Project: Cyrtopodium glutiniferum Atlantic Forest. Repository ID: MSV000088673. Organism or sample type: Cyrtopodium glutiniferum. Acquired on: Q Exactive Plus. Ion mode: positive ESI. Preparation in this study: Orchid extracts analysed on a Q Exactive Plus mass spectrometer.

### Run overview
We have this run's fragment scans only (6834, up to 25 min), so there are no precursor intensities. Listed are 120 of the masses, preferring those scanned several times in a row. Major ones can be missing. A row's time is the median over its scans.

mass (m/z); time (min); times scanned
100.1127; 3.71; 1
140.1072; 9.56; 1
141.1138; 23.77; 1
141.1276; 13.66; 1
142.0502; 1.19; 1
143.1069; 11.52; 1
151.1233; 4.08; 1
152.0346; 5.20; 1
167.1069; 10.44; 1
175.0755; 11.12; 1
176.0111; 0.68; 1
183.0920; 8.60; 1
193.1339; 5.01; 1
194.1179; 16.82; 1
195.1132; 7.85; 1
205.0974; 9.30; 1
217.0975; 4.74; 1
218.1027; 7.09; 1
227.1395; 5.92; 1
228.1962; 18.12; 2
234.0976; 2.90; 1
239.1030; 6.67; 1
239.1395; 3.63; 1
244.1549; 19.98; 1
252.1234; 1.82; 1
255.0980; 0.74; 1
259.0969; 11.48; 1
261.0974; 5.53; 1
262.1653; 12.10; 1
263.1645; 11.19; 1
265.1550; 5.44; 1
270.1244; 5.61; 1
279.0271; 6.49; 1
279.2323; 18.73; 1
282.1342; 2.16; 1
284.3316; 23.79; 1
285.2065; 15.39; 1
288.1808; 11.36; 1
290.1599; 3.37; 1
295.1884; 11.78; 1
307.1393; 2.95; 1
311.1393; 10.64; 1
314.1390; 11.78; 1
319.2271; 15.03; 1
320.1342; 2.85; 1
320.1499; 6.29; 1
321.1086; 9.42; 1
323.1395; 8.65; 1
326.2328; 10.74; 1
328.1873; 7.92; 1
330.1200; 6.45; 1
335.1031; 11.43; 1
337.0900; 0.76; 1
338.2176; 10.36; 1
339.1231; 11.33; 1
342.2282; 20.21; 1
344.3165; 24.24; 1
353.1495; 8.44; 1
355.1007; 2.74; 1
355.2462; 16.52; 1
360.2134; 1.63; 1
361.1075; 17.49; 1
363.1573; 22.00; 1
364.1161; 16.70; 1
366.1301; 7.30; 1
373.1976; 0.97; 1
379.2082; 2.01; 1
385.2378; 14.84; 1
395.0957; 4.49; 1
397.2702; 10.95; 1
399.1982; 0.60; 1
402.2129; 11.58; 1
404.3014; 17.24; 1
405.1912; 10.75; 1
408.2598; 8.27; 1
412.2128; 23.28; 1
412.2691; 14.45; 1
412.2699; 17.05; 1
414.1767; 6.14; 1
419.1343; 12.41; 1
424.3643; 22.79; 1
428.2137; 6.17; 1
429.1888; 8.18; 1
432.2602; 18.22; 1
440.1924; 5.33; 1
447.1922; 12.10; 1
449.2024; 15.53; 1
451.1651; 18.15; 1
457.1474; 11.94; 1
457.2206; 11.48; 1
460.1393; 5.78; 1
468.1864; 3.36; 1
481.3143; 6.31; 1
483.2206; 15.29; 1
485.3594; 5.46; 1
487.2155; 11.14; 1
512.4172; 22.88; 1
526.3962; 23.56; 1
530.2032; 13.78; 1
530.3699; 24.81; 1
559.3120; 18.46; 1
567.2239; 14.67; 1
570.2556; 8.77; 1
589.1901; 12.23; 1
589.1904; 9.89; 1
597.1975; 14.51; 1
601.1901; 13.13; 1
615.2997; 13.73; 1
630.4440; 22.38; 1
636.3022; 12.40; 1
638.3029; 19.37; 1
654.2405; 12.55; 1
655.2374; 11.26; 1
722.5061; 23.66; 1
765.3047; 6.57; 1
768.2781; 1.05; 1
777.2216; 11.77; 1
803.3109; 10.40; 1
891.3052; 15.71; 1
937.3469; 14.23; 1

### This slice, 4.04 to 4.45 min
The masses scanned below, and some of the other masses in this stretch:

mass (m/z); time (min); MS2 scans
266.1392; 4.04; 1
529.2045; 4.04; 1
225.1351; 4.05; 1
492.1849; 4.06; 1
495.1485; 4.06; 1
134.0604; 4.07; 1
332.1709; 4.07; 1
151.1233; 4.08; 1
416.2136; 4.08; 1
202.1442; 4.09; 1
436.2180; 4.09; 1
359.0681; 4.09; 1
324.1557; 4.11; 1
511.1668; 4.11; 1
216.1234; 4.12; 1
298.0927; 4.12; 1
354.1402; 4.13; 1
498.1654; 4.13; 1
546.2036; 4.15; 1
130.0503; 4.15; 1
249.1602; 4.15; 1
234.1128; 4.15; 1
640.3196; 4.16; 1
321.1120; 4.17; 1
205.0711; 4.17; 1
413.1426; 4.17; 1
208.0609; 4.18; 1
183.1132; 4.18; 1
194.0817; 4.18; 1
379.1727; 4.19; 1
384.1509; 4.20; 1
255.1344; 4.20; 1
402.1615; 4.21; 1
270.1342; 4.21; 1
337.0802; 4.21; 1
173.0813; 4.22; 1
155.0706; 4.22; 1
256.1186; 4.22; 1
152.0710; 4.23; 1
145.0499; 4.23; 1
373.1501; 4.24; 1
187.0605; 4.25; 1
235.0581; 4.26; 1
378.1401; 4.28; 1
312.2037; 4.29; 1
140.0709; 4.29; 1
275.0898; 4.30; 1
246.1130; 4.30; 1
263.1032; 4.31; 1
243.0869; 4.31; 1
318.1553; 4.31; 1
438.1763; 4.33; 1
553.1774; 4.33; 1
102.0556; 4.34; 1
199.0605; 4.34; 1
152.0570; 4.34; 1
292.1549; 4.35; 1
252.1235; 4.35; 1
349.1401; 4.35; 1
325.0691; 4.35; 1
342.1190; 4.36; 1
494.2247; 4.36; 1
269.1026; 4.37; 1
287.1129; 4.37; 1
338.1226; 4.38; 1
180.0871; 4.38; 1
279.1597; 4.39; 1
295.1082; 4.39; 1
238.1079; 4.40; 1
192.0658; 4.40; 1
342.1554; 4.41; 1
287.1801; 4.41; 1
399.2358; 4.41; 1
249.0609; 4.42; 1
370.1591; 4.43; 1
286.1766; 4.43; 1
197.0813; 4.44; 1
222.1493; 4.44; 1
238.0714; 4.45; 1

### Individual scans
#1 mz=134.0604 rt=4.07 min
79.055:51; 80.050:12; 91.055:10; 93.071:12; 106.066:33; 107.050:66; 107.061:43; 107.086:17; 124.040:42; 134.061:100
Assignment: Ion formula C8H8NO+; adduct and structure open. Confidence 0.98.
Fragment ions: m/z 79.055 C6H7+ loss of C2HNO | m/z 80.050 C5H6N+ loss of C3H2O | m/z 91.055 C7H7+ loss of HNCO | m/z 106.066 C7H8N+ loss of CO | m/z 107.050 C7H7O+ loss of HCN | m/z 134.061 precursor

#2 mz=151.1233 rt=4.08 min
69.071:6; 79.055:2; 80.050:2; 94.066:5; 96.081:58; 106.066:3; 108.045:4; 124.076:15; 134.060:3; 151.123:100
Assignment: Ion formula C9H15N2+; adduct and structure open. Confidence 0.98.
Fragment ions: m/z 69.071 C5H9+ loss of C4H6N2 | m/z 79.055 C6H7+ loss of C3H8N2 | m/z 94.066 C6H8N+ loss of C3H7N | m/z 96.081 C6H10N+ loss of C3H5N | m/z 106.066 C7H8N+ loss of C2H7N | m/z 151.123 precursor

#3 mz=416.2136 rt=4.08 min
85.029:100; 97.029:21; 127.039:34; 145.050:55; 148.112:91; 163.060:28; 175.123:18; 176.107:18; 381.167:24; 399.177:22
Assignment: Ion formula C16H34NO11+; adduct and structure open. Confidence 0.99.
Fragment ions: m/z 85.029 C4H5O2+ | m/z 97.029 C5H5O2+ | m/z 127.039 C6H7O3+ | m/z 145.050 C6H9O4+ | m/z 163.060 C6H11O5+ | m/z 176.107 C11H14NO+

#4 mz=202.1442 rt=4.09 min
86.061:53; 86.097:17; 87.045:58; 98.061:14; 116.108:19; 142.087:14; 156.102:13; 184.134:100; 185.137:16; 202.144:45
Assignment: C10H20NO3+; most likely C10H19NO3 as [M+H]+. No structure assigned. A better scan would help confirm this. Confidence 0.78.
Fragment ions: m/z 86.061 C4H8NO+ | m/z 86.097 C5H12N+ | m/z 87.045 C4H7O2+ | m/z 98.061 C5H8NO+ | m/z 116.108 C6H14NO+ loss of C4H6O2 | m/z 142.087 C7H12NO2+ loss of C3H8O | m/z 156.102 C8H14NO2+ loss of C2H6O | m/z 184.134 C10H18NO2+ loss of H2O | m/z 202.144 precursor

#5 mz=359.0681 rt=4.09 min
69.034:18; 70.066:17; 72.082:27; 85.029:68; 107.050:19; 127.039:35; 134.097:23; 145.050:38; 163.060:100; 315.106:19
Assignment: Low-mass fragments fit 145.050 C6H9O4+, 134.097 C9H12N+, 127.039 C6H7O3+, 107.050 C7H7O+, 85.029 C4H5O2+, 72.082 C4H10N+, 70.066 C4H8N+, 69.034 C4H5O+. Often a marker: 70.066 (proline immonium); isomers are possible. Formula candidates: C15H16N2NaO5S+, score 0.17. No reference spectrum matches.

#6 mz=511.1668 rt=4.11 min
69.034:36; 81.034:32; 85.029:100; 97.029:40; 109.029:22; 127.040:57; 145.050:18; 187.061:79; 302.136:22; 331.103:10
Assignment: Ion formula C20H31O15+; adduct and structure open. Confidence 0.93.
Fragment ions: m/z 69.034 C4H5O+ | m/z 81.034 C5H5O+ | m/z 85.029 C4H5O2+ | m/z 97.029 C5H5O2+ | m/z 109.029 C6H5O2+ | m/z 127.040 C6H7O3+ | m/z 145.050 C6H9O4+ | m/z 187.061 C8H11O5+

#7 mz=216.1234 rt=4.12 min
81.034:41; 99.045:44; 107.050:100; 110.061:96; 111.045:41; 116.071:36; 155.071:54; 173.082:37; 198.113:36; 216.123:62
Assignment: Ion formula C10H18NO4+; adduct and structure open. Confidence 0.99.
Fragment ions: m/z 81.034 C5H5O+ | m/z 99.045 C5H7O2+ | m/z 107.050 C7H7O+ | m/z 110.061 C6H8NO+ | m/z 111.045 C6H7O2+ | m/z 116.071 C5H10NO2+ | m/z 155.071 C8H11O3+ loss of C2H7NO | m/z 173.082 C8H13O4+ loss of C2H5N | m/z 198.113 C10H16NO3+ loss of H2O | m/z 216.123 precursor

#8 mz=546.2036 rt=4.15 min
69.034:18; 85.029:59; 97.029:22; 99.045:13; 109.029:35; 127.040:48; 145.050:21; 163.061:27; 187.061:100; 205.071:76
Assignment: C20H36NO16+; most likely C20H32O16 as [M+NH4]+. No structure assigned. Confidence 0.93.
Fragment ions: m/z 69.034 C4H5O+ | m/z 85.029 C4H5O2+ | m/z 97.029 C5H5O2+ | m/z 99.045 C5H7O2+ | m/z 109.029 C6H5O2+ | m/z 127.040 C6H7O3+ | m/z 145.050 C6H9O4+ | m/z 163.061 C6H11O5+ | m/z 187.061 C8H11O5+ | m/z 205.071 C8H13O6+

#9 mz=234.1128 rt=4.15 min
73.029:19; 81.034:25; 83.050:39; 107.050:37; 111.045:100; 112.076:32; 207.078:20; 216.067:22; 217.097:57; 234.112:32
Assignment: C13H16NO3+; most likely C13H15NO3 as [M+H]+. No structure assigned. Confidence 0.74.
Fragment ions: m/z 73.029 C3H5O2+ | m/z 81.034 C5H5O+ | m/z 83.050 C5H7O+ | m/z 107.050 C7H7O+ | m/z 111.045 C6H7O2+ | m/z 112.076 C6H10NO+ | m/z 234.112 precursor

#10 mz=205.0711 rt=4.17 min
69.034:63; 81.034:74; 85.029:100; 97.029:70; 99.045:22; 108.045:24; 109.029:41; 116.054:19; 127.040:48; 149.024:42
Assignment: Ion formula C8H13O6+; adduct and structure open. Confidence 0.99.
Fragment ions: m/z 69.034 C4H5O+ | m/z 81.034 C5H5O+ | m/z 85.029 C4H5O2+ | m/z 97.029 C5H5O2+ | m/z 99.045 C5H7O2+ | m/z 109.029 C6H5O2+ | m/z 127.040 C6H7O3+ loss of C2H6O3

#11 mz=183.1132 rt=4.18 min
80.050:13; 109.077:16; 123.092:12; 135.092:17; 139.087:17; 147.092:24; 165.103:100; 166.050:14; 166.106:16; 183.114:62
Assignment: C9H15N2O2+; most likely C9H14N2O2 as [M+H]+. No structure assigned. Confidence 0.82.
Fragment ions: m/z 80.050 C5H6N+ | m/z 109.077 C6H9N2+ loss of C3H6O2 | m/z 123.092 C7H11N2+ loss of C2H4O2 | m/z 135.092 C8H11N2+ loss of CH4O2 | m/z 139.087 C7H11N2O+ loss of C2H4O | m/z 147.092 C9H11N2+ loss of 2 H2O | m/z 165.103 C9H13N2O+ loss of H2O | m/z 183.114 precursor

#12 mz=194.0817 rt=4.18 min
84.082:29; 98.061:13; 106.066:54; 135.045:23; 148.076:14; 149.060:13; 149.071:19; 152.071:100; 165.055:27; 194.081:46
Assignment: Ion formula C10H12NO3+; adduct and structure open. Confidence 0.99.
Fragment ions: m/z 98.061 C5H8NO+ loss of C5H4O2 | m/z 106.066 C7H8N+ loss of C3H4O3 | m/z 135.045 C8H7O2+ loss of C2H5NO | m/z 148.076 C9H10NO+ loss of CH2O2 | m/z 149.060 C9H9O2+ loss of CH3NO | m/z 152.071 C8H10NO2+ loss of C2H2O | m/z 165.055 C9H9O3+ loss of CH3N | m/z 194.081 precursor

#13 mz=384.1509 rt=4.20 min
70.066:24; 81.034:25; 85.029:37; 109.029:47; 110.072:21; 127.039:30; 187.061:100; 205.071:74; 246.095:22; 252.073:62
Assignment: Ion formula C14H26NO11+; adduct and structure open. Confidence 0.97.
Fragment ions: m/z 81.034 C5H5O+ | m/z 85.029 C4H5O2+ | m/z 109.029 C6H5O2+ | m/z 127.039 C6H7O3+ | m/z 187.061 C8H11O5+ | m/z 205.071 C8H13O6+ | m/z 252.073 C8H14NO8+

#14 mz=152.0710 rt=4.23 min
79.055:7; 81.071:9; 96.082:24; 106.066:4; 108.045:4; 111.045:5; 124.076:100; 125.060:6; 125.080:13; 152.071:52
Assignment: Ion formula C8H10NO2+; adduct and structure open. Confidence 1.00.
Fragment ions: m/z 79.055 C6H7+ loss of C2H3NO2 | m/z 81.071 C6H9+ loss of C2HNO2 | m/z 96.082 C6H10N+ loss of C2O2 | m/z 106.066 C7H8N+ loss of CH2O2 | m/z 108.045 C6H6NO+ loss of C2H4O | m/z 111.045 C6H7O2+ loss of C2H3N | m/z 124.076 C7H10NO+ loss of CO | m/z 125.060 C7H9O2+ loss of HCN | m/z 152.071 precursor

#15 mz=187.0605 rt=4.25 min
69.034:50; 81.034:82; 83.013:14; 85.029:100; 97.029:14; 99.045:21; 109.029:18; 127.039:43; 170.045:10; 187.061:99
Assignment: Ion formula C8H11O5+; adduct and structure open. Confidence 1.00.
Fragment ions: m/z 69.034 C4H5O+ | m/z 81.034 C5H5O+ | m/z 83.013 C4H3O2+ | m/z 85.029 C4H5O2+ | m/z 97.029 C5H5O2+ loss of C3H6O3 | m/z 99.045 C5H7O2+ loss of C3H4O3 | m/z 109.029 C6H5O2+ loss of C2H6O3 | m/z 127.039 C6H7O3+ loss of C2H4O2 | m/z 187.061 precursor
Ranked candidates: CC(=O)OC1C2OCC(O2)C(O)C1O as [M+H-H2O]+, p=0.15 | CC(=O)OC1C(O)C2COC(O2)C1O as [M+H-H2O]+, p=0.12 | CC(=O)OC1C2OCC(O2)C2OC21 as [M+H]+, p=0.03 | other, p=0.70

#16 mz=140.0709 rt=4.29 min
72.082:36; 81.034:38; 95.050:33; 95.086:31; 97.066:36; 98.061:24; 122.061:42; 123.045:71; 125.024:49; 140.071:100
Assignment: Ion formula C7H10NO2+; adduct and structure open. Confidence 1.00.
Fragment ions: m/z 81.034 C5H5O+ loss of C2H5NO | m/z 95.050 C6H7O+ loss of CH3NO | m/z 97.066 C6H9O+ loss of HNCO | m/z 98.061 C5H8NO+ loss of C2H2O | m/z 122.061 C7H8NO+ loss of H2O | m/z 123.045 C7H7O2+ loss of NH3 | m/z 140.071 precursor

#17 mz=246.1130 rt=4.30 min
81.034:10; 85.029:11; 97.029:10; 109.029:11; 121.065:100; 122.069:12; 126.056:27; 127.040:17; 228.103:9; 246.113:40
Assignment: Ion formula C14H16NO3+; adduct and structure open. Confidence 1.00.
Fragment ions: m/z 81.034 C5H5O+ | m/z 85.029 C4H5O2+ | m/z 97.029 C5H5O2+ | m/z 109.029 C6H5O2+ | m/z 121.065 C8H9O+ | m/z 126.056 C6H8NO2+ | m/z 127.040 C6H7O3+ | m/z 228.103 C14H14NO2+ loss of H2O | m/z 246.113 precursor

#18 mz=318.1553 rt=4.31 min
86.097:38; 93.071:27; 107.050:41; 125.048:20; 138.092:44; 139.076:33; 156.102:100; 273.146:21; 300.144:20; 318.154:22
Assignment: C14H24NO7+; most likely C14H23NO7 as [M+H]+. No structure assigned. Confidence 0.90.
Fragment ions: m/z 86.097 C5H12N+ | m/z 93.071 C7H9+ | m/z 107.050 C7H7O+ | m/z 125.048 C6H7NO2+• | m/z 138.092 C8H12NO+ | m/z 139.076 C8H11O2+ | m/z 156.102 C8H14NO2+ | m/z 318.154 precursor

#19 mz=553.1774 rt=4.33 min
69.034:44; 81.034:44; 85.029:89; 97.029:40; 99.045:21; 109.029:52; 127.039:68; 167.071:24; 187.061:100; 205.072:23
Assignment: Low-mass fragments fit 127.039 C6H7O3+, 109.029 C6H5O2+, 99.045 C5H7O2+, 97.029 C5H5O2+, 85.029 C4H5O2+, 81.034 C5H5O+, 69.034 C4H5O+. Formula: undetermined. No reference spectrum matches.

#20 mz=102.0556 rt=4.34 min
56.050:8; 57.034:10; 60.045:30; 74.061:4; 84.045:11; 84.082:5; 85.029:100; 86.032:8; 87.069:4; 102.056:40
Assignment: C4H8NO2+; most likely C4H7NO2 as [M+H]+. No structure assigned. Confidence 0.87.
Fragment ions: m/z 56.050 C3H6N+ loss of CH2O2 | m/z 57.034 C3H5O+ loss of CH3NO | m/z 60.045 C2H6NO+ loss of C2H2O | m/z 84.045 C4H6NO+ loss of H2O | m/z 85.029 C4H5O2+ loss of NH3 | m/z 102.056 precursor
Ranked candidates for C4H7NO2 [M+H]+: Acetoacetamide, CC(=O)CC(N)=O, p=0.19 | Diacetamide, CC(=O)NC(C)=O, p=0.03 | other, p=0.78

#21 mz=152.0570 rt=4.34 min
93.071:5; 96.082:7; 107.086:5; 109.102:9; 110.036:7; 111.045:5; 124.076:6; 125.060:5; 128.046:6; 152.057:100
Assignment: Ion formula C5H6N5O+; adduct and structure open.

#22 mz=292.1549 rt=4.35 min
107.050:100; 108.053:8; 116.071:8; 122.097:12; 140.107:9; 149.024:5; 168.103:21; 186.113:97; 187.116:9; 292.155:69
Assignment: C16H22NO4+; most likely C16H21NO4 as [M+H]+. No structure assigned. Confidence 0.82. Likely class: Carboxylic acids and derivatives.
Fragment ions: m/z 107.050 C7H7O+ | m/z 116.071 C5H10NO2+ | m/z 122.097 C8H12N+ | m/z 140.107 C8H14NO+ | m/z 149.024 C8H5O3+ | m/z 168.103 C9H14NO2+ | m/z 186.113 C9H16NO3+ | m/z 292.155 precursor

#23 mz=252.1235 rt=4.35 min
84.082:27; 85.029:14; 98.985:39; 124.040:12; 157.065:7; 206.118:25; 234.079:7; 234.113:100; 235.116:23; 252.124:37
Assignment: C13H18NO4+; most likely C13H17NO4 as [M+H]+. No structure assigned. Confidence 0.83.
Fragment ions: m/z 84.082 C5H10N+ | m/z 85.029 C4H5O2+ | m/z 124.040 C6H6NO2+ | m/z 157.065 C11H9O+ | m/z 206.118 C12H16NO2+ loss of CH2O2 | m/z 234.113 C13H16NO3+ loss of H2O | m/z 252.124 precursor

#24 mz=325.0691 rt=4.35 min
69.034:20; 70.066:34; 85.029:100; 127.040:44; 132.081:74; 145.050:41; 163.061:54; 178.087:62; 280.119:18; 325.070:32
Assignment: Low-mass fragments fit 145.050 C6H9O4+, 132.081 C9H10N+, 127.040 C6H7O3+, 85.029 C4H5O2+. Formula: undetermined. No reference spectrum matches.

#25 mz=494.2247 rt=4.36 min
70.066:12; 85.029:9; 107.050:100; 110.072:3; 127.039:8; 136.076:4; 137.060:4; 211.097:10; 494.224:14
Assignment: Ion formula probably C21H36NO12+. Confidence 0.61.
Fragment ions: m/z 85.029 C4H5O2+ | m/z 107.050 C7H7O+ | m/z 127.039 C6H7O3+ | m/z 137.060 C8H9O2+ | m/z 211.097 C11H15O4+ | m/z 494.224 precursor

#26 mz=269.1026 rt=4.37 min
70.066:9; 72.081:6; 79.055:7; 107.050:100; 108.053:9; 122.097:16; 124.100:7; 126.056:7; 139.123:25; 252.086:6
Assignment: Ion formula C13H17O6+; adduct and structure open. Confidence 0.91.
Fragment ions: m/z 79.055 C6H7+ | m/z 107.050 C7H7O+

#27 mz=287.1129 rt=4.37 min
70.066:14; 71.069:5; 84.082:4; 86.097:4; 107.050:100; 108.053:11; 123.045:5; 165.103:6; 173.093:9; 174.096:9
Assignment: Neutral losses: C6H12O6 to 107.050. Low-mass fragments fit 165.103 C9H13N2O+, 123.045 C7H7O2+, 107.050 C7H7O+. Formula: undetermined. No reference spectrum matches.

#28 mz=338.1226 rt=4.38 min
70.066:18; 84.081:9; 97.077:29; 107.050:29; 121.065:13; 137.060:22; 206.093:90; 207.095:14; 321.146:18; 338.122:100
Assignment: Low-mass fragments fit 121.065 C8H9O+, 107.050 C7H7O+, 97.077 C5H9N2+, 84.081 C5H10N+, 70.066 C4H8N+. Often a marker: 70.066 (proline immonium); isomers are possible. Formula: undetermined. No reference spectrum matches.

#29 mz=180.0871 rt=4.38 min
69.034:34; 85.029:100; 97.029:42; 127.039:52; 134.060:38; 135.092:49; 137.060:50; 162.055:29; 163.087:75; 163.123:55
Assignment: Ion formula C6H14NO5+; adduct and structure open. Some main peaks are unassigned, so the spectrum may be mixed.

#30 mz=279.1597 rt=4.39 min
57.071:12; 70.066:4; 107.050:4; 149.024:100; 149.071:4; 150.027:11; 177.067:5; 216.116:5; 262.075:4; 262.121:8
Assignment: C16H23O4+; most likely C16H22O4 as [M+H]+. No structure assigned. Confidence 0.90. Likely class: Benzene and substituted derivatives.
Fragment ions: m/z 57.071 C4H9+ | m/z 149.024 C8H5O3+
Ranked candidates for C16H22O4 [M+H]+: Diisobutyl phthalate, CC(C)COC(=O)c1ccccc1C(=O)OCC(C)C, p=0.19 | Octyl hydrogen phthalate, CCCCCCCCOC(=O)c1ccccc1C(=O)O, p=0.13 | Dibutyl phthalate, CCCCOC(=O)c1ccccc1C(=O)OCCCC, p=0.10 | 2-Methyl butyl propyl phthalate, CCCOC(=O)c1ccccc1C(=O)OCC(C)CC, p=0.03 | other, p=0.55

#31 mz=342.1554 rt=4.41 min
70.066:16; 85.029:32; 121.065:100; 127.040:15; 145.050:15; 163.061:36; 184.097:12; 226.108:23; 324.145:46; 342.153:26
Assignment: Ion formula C16H24NO7+; adduct and structure open. Confidence 0.99.
Fragment ions: m/z 70.066 C4H8N+ | m/z 85.029 C4H5O2+ | m/z 121.065 C8H9O+ | m/z 127.040 C6H7O3+ | m/z 145.050 C6H9O4+ | m/z 163.061 C6H11O5+ | m/z 184.097 C9H14NO3+ | m/z 226.108 C11H16NO4+ | m/z 324.145 C16H22NO6+ loss of H2O | m/z 342.153 precursor
Ranked candidates for C16H23NO7 [M+H]+: CC(=O)NCCc1ccc(OC2OC(CO)C(O)C(O)C2O)cc1, p=0.07 | O=C(CC1OC(CO)C(O)C(O)C1O)NCCc1ccc(O)cc1 (in silico), p=0.06 | other, p=0.87

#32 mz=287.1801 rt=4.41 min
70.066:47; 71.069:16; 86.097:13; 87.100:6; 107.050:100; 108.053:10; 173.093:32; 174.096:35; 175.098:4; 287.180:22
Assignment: C13H24N3O4+; most likely C13H23N3O4 as [M+H]+. No structure assigned. Confidence 0.89. Likely class: Carboxylic acids and derivatives. The selected precursor is its M+1 isotope peak.

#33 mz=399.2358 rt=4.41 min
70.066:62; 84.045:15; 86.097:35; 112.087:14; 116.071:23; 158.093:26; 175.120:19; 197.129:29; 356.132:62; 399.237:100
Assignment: Ion formula C17H31N6O5+; adduct and structure open. Confidence 0.99. Likely class: Polypeptides.
Fragment ions: m/z 70.066 C4H8N+ | m/z 84.045 C4H6NO+ | m/z 86.097 C5H12N+ | m/z 112.087 C5H10N3+ | m/z 116.071 C5H10NO2+ | m/z 158.093 C6H12N3O2+ | m/z 175.120 C6H15N4O2+ | m/z 197.129 C10H17N2O2+ | m/z 399.237 precursor

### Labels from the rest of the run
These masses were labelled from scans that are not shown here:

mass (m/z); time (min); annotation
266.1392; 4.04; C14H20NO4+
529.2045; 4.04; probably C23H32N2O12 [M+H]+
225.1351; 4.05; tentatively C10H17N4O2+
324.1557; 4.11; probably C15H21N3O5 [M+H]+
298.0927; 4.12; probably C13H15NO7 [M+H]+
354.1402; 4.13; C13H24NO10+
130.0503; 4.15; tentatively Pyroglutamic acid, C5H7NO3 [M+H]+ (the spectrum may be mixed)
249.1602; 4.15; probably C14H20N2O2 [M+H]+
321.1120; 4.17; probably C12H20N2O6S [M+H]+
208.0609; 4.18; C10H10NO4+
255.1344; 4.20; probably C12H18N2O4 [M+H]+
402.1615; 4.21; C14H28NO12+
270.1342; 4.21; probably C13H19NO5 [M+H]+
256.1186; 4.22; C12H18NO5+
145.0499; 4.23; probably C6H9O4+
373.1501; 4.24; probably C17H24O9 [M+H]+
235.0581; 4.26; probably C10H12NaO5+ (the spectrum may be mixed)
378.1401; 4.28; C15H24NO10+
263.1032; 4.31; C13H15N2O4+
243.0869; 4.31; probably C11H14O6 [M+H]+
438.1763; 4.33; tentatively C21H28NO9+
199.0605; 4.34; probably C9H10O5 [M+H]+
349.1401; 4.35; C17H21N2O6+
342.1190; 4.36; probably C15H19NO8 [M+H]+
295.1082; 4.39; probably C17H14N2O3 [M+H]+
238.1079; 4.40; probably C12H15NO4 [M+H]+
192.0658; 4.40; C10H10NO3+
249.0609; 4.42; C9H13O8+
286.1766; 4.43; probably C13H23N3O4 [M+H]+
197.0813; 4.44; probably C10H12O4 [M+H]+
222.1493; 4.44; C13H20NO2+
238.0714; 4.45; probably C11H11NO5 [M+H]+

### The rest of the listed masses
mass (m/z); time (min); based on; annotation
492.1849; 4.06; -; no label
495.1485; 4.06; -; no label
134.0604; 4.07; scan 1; C8H8NO+
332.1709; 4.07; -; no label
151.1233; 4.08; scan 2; C9H15N2+
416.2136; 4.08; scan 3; C16H34NO11+
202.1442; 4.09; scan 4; probably C10H19NO3 [M+H]+
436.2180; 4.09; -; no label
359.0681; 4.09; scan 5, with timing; probably [M+K]+ of the molecule that gives 321.1120 (C12H20N2O6S)
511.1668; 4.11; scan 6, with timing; probably [M+H-H2O]+ of the molecule that gives 546.2036 (C20H32O16)
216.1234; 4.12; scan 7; C10H18NO4+
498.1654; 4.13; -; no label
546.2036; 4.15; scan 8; probably C20H32O16 [M+NH4]+
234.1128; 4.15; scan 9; probably C13H15NO3 [M+H]+
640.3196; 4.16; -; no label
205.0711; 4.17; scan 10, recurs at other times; C8H13O6+ (perhaps background, or a peak's tail)
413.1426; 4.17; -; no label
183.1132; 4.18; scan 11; probably C9H14N2O2 [M+H]+
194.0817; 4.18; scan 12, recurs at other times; C10H12NO3+ (perhaps background, or a peak's tail)
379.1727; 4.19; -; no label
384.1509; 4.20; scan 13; C14H26NO11+
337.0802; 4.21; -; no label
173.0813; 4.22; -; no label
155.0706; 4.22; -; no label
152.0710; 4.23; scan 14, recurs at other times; C8H10NO2+ (perhaps background, or a peak's tail)
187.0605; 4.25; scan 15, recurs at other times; C8H11O5+ (perhaps background, or a peak's tail)
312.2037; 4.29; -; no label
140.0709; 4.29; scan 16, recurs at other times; C7H10NO2+ (perhaps background, or a peak's tail)
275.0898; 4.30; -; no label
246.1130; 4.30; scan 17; C14H16NO3+
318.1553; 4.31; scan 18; probably C14H23NO7 [M+H]+
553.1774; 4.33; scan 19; no label
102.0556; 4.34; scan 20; probably C4H7NO2 [M+H]+
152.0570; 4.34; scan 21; probably C5H6N5O+
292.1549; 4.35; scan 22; probably C16H21NO4 [M+H]+
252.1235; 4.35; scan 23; probably C13H17NO4 [M+H]+
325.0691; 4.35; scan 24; no label
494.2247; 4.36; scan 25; tentatively C21H36NO12+
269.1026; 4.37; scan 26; C13H17O6+
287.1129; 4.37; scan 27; no label
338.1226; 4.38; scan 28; no label
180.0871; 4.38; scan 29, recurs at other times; probably C6H14NO5+ (the spectrum may be mixed) (perhaps background, or a peak's tail)
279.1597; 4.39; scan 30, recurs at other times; probably C16H22O4 [M+H]+ (perhaps background, or a peak's tail)
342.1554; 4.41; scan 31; C16H24NO7+
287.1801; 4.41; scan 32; perhaps an isotope peak of C13H24N3O4+
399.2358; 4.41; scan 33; C17H31N6O5+
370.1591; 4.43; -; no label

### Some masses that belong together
- At 4.15 min, 2 masses probably come from one molecule, C20H32O16: 546.2036 [M+NH4]+ and 511.1668 [M+H-H2O]+.
- At 4.17 min, 2 masses probably come from one molecule, C12H20N2O6S: 321.1120 [M+H]+ and 359.0681 [M+K]+.